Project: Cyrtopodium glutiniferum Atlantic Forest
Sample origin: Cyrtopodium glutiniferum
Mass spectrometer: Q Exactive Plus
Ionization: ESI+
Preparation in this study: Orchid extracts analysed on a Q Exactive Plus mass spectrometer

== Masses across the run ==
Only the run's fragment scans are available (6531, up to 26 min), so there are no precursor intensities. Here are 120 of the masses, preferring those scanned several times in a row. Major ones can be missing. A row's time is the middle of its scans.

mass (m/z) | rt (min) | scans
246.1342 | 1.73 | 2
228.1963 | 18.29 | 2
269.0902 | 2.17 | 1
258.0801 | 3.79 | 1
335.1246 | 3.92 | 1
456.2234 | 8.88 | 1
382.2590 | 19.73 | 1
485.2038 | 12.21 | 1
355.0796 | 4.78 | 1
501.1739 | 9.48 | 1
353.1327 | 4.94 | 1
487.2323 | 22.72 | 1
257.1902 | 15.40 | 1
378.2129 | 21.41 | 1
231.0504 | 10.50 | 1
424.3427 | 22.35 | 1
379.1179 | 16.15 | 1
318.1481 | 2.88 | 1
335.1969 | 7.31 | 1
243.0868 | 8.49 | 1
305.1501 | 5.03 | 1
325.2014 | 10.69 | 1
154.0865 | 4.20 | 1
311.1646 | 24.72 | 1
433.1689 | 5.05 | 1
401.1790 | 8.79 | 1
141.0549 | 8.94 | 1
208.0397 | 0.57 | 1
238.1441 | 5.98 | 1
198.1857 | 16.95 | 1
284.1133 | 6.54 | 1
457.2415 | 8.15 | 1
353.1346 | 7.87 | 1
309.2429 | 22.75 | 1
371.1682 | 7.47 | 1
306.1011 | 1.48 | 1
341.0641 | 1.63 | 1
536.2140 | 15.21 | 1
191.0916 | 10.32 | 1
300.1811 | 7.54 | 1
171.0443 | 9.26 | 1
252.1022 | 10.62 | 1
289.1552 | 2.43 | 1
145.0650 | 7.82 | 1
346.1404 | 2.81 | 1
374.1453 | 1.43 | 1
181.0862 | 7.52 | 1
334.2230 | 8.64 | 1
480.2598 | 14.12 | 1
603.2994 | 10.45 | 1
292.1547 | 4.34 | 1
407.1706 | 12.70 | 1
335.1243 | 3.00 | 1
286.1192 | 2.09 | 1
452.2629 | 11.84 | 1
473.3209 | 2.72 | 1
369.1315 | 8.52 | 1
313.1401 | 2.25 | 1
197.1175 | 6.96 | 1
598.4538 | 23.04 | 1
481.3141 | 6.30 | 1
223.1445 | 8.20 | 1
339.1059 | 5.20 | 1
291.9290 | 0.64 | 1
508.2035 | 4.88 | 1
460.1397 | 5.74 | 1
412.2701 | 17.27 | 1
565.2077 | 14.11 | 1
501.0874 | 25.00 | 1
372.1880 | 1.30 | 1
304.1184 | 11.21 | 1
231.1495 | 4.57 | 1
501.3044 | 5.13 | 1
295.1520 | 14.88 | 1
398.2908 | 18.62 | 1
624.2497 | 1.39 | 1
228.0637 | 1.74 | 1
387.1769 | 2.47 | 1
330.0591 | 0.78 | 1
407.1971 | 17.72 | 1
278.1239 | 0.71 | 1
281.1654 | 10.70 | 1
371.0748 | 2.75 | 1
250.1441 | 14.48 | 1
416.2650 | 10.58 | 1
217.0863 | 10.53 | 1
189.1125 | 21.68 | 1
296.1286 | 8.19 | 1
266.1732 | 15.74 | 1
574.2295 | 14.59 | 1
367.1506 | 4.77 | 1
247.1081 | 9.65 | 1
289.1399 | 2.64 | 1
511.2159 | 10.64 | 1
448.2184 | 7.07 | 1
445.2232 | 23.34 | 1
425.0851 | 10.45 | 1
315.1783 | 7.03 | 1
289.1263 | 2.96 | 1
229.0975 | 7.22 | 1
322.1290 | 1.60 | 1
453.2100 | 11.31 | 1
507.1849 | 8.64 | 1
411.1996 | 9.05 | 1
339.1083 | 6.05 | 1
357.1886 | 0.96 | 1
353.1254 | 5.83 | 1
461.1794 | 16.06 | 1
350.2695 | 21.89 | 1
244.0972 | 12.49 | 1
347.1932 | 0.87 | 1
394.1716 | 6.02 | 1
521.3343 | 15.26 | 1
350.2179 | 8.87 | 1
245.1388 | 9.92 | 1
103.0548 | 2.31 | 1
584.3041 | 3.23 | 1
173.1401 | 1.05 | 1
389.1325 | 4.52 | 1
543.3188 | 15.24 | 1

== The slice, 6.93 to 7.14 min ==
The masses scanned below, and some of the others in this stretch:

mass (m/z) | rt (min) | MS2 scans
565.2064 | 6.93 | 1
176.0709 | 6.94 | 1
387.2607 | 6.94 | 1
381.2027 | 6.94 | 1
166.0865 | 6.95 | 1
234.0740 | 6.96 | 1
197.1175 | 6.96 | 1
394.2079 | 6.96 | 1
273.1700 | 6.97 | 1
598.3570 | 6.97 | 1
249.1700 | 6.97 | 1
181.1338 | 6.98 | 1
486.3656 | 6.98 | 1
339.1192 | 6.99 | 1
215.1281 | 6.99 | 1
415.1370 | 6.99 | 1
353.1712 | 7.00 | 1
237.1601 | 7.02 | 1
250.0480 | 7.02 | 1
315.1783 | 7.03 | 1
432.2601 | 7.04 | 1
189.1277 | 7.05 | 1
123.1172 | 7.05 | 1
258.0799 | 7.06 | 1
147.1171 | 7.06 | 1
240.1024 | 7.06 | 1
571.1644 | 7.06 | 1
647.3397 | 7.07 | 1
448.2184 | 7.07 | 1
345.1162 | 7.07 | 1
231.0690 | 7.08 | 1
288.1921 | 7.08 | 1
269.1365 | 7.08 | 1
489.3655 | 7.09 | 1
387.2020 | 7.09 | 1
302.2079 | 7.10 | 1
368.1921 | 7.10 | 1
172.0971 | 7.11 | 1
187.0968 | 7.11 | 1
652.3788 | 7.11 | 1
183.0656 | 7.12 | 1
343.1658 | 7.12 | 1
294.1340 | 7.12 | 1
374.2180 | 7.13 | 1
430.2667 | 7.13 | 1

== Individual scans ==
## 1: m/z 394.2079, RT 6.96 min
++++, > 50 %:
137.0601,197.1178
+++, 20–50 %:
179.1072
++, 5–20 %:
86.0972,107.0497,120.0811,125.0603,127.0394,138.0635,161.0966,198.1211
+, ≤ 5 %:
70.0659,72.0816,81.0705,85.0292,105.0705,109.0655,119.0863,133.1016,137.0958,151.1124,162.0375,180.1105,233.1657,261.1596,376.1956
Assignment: Composition C17H32NO9+; not identified further. Estimated probability 0.99.
Assigned peaks:
  197.1178 C11H17O3+
  179.1072 C11H15O2+
  161.0966 C11H13O+
  137.0601 C8H9O2+
  127.0394 C6H7O3+
  125.0603 C7H9O2+
  109.0655 C7H9O+
  107.0497 C7H7O+

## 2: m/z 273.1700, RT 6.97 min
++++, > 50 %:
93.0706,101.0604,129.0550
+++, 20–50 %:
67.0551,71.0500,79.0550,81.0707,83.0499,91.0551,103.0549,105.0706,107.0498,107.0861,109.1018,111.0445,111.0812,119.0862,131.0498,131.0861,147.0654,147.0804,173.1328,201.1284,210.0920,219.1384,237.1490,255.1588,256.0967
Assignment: Tentative composition C14H25O5+. Estimated probability 0.86.
Assigned peaks:
  237.1490 C14H21O3+ (2 H2O lost)
  219.1384 C14H19O2+ (3 H2O lost)
  201.1284 C14H17O+
  173.1328 C13H17+
  147.0804 C10H11O+
  147.0654 C6H11O4+
  131.0861 C10H11+
  131.0498 C9H7O+
  129.0550 C6H9O3+
  119.0862 C9H11+
  111.0812 C7H11O+
  111.0445 C6H7O2+
  109.1018 C8H13+
  107.0861 C8H11+
  107.0498 C7H7O+
  105.0706 C8H9+
  103.0549 C8H7+
  101.0604 C5H9O2+
  93.0706 C7H9+
  91.0551 C7H7+
  83.0499 C5H7O+
  81.0707 C6H9+
  79.0550 C6H7+
  71.0500 C4H7O+
  67.0551 C5H7+

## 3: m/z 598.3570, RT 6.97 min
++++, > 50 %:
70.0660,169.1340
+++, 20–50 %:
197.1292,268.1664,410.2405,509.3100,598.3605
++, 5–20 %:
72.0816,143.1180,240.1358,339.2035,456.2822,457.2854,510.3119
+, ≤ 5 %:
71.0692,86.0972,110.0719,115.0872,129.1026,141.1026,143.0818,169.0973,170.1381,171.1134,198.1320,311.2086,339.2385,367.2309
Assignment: C27H48N7O8+; most likely C27H47N7O8 as [M+H]+. No structure assigned. Estimated probability 1.00. Likely class: Polypeptides.
Assigned peaks:
  598.3605 C27H48N7O8+ precursor
  509.3100 C24H41N6O6+ (C3H7NO2 lost)
  268.1664 C13H22N3O3+
  240.1358 C11H18N3O3+
  197.1292 C10H17N2O2+
  169.1340 C9H17N2O+
  143.1180 C7H15N2O+
  115.0872 C5H11N2O+
  110.0719 C5H8N3+
  72.0816 C4H10N+
  70.0660 C4H8N+

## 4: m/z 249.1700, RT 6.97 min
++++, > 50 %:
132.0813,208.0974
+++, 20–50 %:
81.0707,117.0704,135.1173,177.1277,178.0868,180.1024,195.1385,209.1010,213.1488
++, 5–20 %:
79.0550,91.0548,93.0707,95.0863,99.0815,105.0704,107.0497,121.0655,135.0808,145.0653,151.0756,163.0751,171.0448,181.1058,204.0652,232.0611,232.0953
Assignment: Tentative composition C12H25O5+. This spectrum alone may not be enough to confirm it.

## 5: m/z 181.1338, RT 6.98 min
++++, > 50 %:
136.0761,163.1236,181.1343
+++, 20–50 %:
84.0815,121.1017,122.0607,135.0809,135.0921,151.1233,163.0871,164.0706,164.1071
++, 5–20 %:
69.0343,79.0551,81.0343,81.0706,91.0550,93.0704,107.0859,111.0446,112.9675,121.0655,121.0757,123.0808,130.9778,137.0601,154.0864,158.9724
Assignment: Composition C10H17N2O+; not identified further. Estimated probability 0.99.
Assigned peaks:
  181.1343 C10H17N2O+ precursor
  164.1071 C10H14NO+ (NH3 lost)
  163.1236 C10H15N2+ (H2O lost)
  151.1233 C9H15N2+ (CH2O lost)
  136.0761 C8H10NO+ (C2H7N lost)
  135.0921 C8H11N2+ (C2H6O lost)
  135.0809 C9H11O+ (CH6N2 lost)
  123.0808 C8H11O+ (C2H6N2 lost)
  122.0607 C7H8NO+ (C3H9N lost)
  121.1017 C9H13+ (CH4N2O lost)
  121.0757 C7H9N2+ (C3H8O lost)
  121.0655 C8H9O+ (C2H8N2 lost)
  107.0859 C8H11+ (C2H6N2O lost)
  93.0704 C7H9+ (C3H8N2O lost)
  91.0550 C7H7+ (C3H10N2O lost)
  84.0815 C5H10N+ (C5H7NO lost)
  81.0706 C6H9+
  81.0343 C5H5O+
  79.0551 C6H7+
  69.0343 C4H5O+

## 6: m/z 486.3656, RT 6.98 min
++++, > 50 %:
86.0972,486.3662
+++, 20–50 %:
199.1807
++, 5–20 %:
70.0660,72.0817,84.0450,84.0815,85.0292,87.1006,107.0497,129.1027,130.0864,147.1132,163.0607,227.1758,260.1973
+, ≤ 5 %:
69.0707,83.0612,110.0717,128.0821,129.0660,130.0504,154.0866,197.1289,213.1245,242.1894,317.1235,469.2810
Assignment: C24H48N5O5+; most likely C24H47N5O5 as [M+H]+. No structure assigned. Estimated probability 0.95.
Assigned peaks:
  486.3662 C24H48N5O5+ precursor
  260.1973 C12H26N3O3+
  227.1758 C12H23N2O2+
  199.1807 C11H23N2O+
  163.0607 C6H11O5+
  147.1132 C6H15N2O2+
  130.0864 C6H12NO2+
  129.1027 C6H13N2O+
  107.0497 C7H7O+
  86.0972 C5H12N+
  85.0292 C4H5O2+
  84.0815 C5H10N+
  84.0450 C4H6NO+
  72.0817 C4H10N+
  70.0660 C4H8N+
Chance of each structure for C24H47N5O5 [M+H]+:
  CCC(C)C(N)C(=O)NC(C(=O)NC(C(=O)NC(CCCCN)C(=O)O)C(C)CC)C(C)CC (in silico) 0.08
  CCC(C)C(N)C(=O)NC(C(=O)NC(CC(C)C)C(=O)NC(CCCCN)C(=O)O)C(C)CC (in silico) 0.03
  something else 0.89

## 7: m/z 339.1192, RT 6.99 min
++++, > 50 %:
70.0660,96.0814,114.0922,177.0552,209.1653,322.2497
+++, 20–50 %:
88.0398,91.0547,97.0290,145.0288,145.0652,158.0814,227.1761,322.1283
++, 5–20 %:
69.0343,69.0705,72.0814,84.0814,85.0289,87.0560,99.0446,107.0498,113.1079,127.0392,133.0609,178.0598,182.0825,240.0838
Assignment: C15H19N2O7+; most likely C15H18N2O7 as [M+H]+. No structure assigned. Estimated probability 0.81.
Assigned peaks:
  182.0825 C9H12NO3+
  177.0552 C10H9O3+
  158.0814 C7H12NO3+
  145.0652 C10H9O+
  145.0288 C9H5O2+
  133.0609 C4H9N2O3+
  127.0392 C6H7O3+
  114.0922 C6H12NO+
  113.1079 C6H13N2+
  107.0498 C7H7O+
  99.0446 C5H7O2+
  97.0290 C5H5O2+
  96.0814 C6H10N+
  91.0547 C7H7+
  88.0398 C3H6NO2+
  87.0560 C3H7N2O+
  85.0289 C4H5O2+
  84.0814 C5H10N+
  72.0814 C4H10N+
  70.0660 C4H8N+
  69.0705 C5H9+
  69.0343 C4H5O+

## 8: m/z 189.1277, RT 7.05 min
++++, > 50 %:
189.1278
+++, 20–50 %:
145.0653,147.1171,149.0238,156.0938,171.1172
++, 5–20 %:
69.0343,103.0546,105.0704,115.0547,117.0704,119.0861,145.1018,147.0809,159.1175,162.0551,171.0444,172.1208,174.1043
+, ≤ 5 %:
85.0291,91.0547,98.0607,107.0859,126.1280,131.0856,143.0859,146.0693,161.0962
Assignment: Composition C13H17O+; not identified further. Estimated probability 0.99.
Assigned peaks:
  189.1278 C13H17O+ precursor
  174.1043 C12H14O+•
  171.1172 C13H15+ (H2O lost)
  161.0962 C11H13O+ (C2H4 lost)
  159.1175 C12H15+ (CH2O lost)
  156.0938 C12H12+•
  147.1171 C11H15+ (C2H2O lost)
  147.0809 C10H11O+ (C3H6 lost)
  145.1018 C11H13+ (C2H4O lost)
  145.0653 C10H9O+ (C3H8 lost)
  143.0859 C11H11+ (C2H6O lost)
  131.0856 C10H11+ (C3H6O lost)
  119.0861 C9H11+ (C4H6O lost)
  117.0704 C9H9+ (C4H8O lost)
  115.0547 C9H7+ (C4H10O lost)
  107.0859 C8H11+ (C5H6O lost)
  105.0704 C8H9+ (C5H8O lost)
  103.0546 C8H7+ (C5H10O lost)
  91.0547 C7H7+ (C6H10O lost)
  69.0343 C4H5O+

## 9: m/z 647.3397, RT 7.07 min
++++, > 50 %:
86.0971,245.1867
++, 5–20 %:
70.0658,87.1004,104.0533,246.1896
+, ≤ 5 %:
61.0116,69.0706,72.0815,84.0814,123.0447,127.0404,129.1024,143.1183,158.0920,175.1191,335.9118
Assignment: By mass alone: 86.0971 C5H12N+, 70.0658 C4H8N+. Possible markers: 86.0971 (leucine or isoleucine immonium).

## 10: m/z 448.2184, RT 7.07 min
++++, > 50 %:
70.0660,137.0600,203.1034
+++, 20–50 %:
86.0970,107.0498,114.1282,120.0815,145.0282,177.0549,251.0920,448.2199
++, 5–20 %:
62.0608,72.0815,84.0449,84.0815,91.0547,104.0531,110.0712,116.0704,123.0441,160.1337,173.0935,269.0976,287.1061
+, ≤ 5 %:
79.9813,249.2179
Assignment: By mass alone: 160.1337 C8H18NO2+, 120.0815 C8H10N+, 114.1282 C7H16N+, 107.0498 C7H7O+, 91.0547 C7H7+, 86.0970 C5H12N+, 84.0815 C5H10N+, 84.0449 C4H6NO+, 72.0815 C4H10N+, 62.0608 C2H8NO+. Possible markers: 120.0815 (phenylalanine immonium), 86.0970 (leucine or isoleucine immonium).

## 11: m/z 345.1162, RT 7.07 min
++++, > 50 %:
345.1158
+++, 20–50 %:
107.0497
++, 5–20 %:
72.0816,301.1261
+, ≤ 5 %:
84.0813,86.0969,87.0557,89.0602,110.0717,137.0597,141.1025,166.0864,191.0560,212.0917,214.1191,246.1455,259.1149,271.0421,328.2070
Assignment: C13H22NaO9+; most likely C13H22O9 as [M+Na]+. No structure assigned. Another ion of the same compound would help confirm this. Estimated probability 0.90.
Assigned peaks:
  345.1158 C13H22NaO9+ precursor
  137.0597 C8H9O2+
  107.0497 C7H7O+
  89.0602 C4H9O2+

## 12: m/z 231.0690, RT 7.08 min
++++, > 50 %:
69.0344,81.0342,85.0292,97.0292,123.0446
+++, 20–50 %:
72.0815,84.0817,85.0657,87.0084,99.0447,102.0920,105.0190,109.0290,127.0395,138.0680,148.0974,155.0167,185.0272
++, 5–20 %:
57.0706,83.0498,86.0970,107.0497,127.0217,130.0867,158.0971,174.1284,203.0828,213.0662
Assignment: Precursor loses C2H6O to 185.0272. By mass alone: 127.0395 C6H7O3+, 123.0446 C7H7O2+, 109.0290 C6H5O2+, 107.0497 C7H7O+, 105.0190 C3H5O4+, 99.0447 C5H7O2+, 97.0292 C5H5O2+, 87.0084 C3H3O3+, 85.0657 C5H9O+, 85.0292 C4H5O2+, 83.0498 C5H7O+, 81.0342 C5H5O+, 57.0706 C4H9+.

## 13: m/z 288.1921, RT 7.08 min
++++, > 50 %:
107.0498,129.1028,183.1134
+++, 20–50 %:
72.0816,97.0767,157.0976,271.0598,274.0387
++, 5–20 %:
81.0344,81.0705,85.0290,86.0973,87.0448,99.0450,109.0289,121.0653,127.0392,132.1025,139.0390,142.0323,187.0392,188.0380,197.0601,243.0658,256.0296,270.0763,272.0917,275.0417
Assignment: Candidate ion formulas, none certain: C13H26N3O4+ 0.36. By mass alone: 157.0976 C7H13N2O2+, 132.1025 C6H14NO2+, 129.1028 C6H13N2O+, 127.0392 C6H7O3+, 121.0653 C8H9O+, 109.0289 C6H5O2+, 107.0498 C7H7O+, 99.0450 C5H7O2+, 97.0767 C5H9N2+, 87.0448 C4H7O2+, 86.0973 C5H12N+, 85.0290 C4H5O2+, 81.0705 C6H9+, 81.0344 C5H5O+, 72.0816 C4H10N+. Possible markers: 86.0973 (leucine or isoleucine immonium).

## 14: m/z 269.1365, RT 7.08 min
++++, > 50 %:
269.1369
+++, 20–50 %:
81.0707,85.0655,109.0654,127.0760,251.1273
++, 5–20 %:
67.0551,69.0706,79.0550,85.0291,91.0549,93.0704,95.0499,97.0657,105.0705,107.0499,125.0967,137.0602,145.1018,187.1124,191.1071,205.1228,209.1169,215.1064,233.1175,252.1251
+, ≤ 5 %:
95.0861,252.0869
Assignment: Candidate ion formulas, none certain: C12H22NaO5+ 0.47. Precursor loses H2O to 251.1273, 3 H2O to 215.1064, C2H4O2 to 209.1169. By mass alone: 145.1018 C11H13+, 127.0760 C7H11O2+, 125.0967 C8H13O+, 105.0705 C8H9+, 97.0657 C6H9O+, 95.0861 C7H11+, 93.0704 C7H9+, 91.0549 C7H7+, 85.0655 C5H9O+, 85.0291 C4H5O2+, 81.0707 C6H9+, 79.0550 C6H7+, 69.0706 C5H9+. Possible markers: 91.0549 (benzyl or tropylium).

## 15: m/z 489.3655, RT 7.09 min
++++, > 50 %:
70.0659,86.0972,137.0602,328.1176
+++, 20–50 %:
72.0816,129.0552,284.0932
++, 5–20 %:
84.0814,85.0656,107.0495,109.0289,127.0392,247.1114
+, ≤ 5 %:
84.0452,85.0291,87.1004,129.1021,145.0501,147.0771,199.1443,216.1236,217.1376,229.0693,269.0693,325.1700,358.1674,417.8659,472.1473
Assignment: Candidate ion formulas, none certain: C24H49N4O6+ 0.10. By mass alone: 129.0552 C6H9O3+, 127.0392 C6H7O3+, 109.0289 C6H5O2+, 107.0495 C7H7O+, 86.0972 C5H12N+, 85.0656 C5H9O+, 84.0814 C5H10N+, 72.0816 C4H10N+, 70.0659 C4H8N+. Possible markers: 86.0972 (leucine or isoleucine immonium), 70.0659 (proline immonium).

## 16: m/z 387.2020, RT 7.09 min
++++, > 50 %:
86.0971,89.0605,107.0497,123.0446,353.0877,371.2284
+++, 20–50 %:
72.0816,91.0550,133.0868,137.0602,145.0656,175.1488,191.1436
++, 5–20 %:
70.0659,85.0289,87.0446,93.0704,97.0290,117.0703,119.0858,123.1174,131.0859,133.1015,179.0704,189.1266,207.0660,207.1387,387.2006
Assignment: Precursor loses C6H12O6 to 207.1387. By mass alone: 133.1015 C10H13+, 133.0868 C6H13O3+, 131.0859 C10H11+, 123.1174 C9H15+, 123.0446 C7H7O2+, 119.0858 C9H11+, 117.0703 C9H9+, 107.0497 C7H7O+, 97.0290 C5H5O2+, 93.0704 C7H9+, 91.0550 C7H7+, 89.0605 C4H9O2+, 87.0446 C4H7O2+, 86.0971 C5H12N+, 85.0289 C4H5O2+, 72.0816 C4H10N+, 70.0659 C4H8N+. Possible markers: 133.0868 (polyethylene glycol unit), 91.0550 (benzyl or tropylium), 89.0605 (polyethylene glycol unit).

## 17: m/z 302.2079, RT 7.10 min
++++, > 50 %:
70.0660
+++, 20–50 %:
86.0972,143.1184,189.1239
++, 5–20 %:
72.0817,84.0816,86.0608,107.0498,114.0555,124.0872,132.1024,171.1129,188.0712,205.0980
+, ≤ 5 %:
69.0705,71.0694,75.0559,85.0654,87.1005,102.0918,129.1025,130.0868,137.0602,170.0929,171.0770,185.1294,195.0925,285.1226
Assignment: C14H28N3O4+; most likely C14H27N3O4 as [M+H]+. No structure assigned. Estimated probability 0.93.
Assigned peaks:
  189.1239 C8H17N2O3+
  171.1129 C8H15N2O2+
  143.1184 C7H15N2O+
  132.1024 C6H14NO2+
  129.1025 C6H13N2O+
  124.0872 C6H10N3+
  114.0555 C5H8NO2+
  107.0498 C7H7O+
  86.0972 C5H12N+
  86.0608 C4H8NO+
  84.0816 C5H10N+
  72.0817 C4H10N+
  70.0660 C4H8N+

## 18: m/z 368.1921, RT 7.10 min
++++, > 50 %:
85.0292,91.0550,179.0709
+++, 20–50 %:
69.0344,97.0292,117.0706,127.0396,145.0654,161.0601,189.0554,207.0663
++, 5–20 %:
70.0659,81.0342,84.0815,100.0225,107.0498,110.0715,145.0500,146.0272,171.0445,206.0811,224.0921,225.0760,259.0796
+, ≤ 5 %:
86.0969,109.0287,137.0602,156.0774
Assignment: Tentative composition C15H30NO9+. This spectrum alone may not be enough to confirm it. Estimated probability 0.59.
Assigned peaks:
  189.0554 C11H9O3+
  179.0709 C10H11O3+
  171.0445 C11H7O2+
  161.0601 C10H9O2+
  145.0654 C10H9O+
  145.0500 C6H9O4+
  137.0602 C8H9O2+
  127.0396 C6H7O3+
  117.0706 C9H9+
  109.0287 C6H5O2+
  107.0498 C7H7O+
  97.0292 C5H5O2+
  91.0550 C7H7+
  85.0292 C4H5O2+
  81.0342 C5H5O+
  69.0344 C4H5O+

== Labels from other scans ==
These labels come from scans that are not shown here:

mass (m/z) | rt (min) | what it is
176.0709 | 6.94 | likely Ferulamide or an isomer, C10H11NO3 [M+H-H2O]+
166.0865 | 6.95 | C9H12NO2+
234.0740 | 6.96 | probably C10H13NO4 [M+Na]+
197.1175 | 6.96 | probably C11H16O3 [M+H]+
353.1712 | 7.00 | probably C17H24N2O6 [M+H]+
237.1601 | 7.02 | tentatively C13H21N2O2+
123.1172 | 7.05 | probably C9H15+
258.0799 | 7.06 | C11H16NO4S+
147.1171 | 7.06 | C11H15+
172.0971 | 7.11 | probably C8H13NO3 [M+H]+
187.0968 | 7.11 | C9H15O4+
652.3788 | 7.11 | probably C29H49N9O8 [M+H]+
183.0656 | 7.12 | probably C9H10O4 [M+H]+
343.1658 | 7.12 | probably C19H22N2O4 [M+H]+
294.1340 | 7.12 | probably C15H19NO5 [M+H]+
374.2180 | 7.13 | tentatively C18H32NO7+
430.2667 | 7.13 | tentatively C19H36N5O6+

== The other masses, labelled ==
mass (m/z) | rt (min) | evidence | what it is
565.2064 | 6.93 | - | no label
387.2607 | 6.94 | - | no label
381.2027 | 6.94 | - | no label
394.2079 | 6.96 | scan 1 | C17H32NO9+
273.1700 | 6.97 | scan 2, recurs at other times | tentatively C14H25O5+ (perhaps background, or a peak's tail)
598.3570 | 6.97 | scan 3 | probably C27H47N7O8 [M+H]+
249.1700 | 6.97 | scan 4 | tentatively C12H25O5+
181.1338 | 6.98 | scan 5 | C10H17N2O+
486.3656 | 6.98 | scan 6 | probably C24H47N5O5 [M+H]+
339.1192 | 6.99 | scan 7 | probably C15H18N2O7 [M+H]+
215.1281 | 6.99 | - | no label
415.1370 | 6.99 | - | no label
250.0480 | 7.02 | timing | probably [M+K]+ of the molecule that gives 234.0740 (C10H13NO4)
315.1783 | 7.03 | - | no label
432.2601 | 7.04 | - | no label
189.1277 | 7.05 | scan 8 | C13H17O+
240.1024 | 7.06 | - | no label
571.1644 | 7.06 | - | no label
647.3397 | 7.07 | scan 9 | no label
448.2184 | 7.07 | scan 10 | no label
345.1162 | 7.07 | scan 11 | probably C13H22O9 [M+Na]+
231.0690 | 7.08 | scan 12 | no label
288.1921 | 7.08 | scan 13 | no label
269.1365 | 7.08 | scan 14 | no label
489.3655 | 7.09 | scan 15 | no label
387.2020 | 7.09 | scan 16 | no label
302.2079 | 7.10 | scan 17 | probably C14H27N3O4 [M+H]+
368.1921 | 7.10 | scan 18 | tentatively C15H30NO9+

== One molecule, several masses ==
- At 6.96 min, 2 masses probably come from one molecule, C10H13NO4: 234.0740 [M+Na]+ and 250.0480 [M+K]+.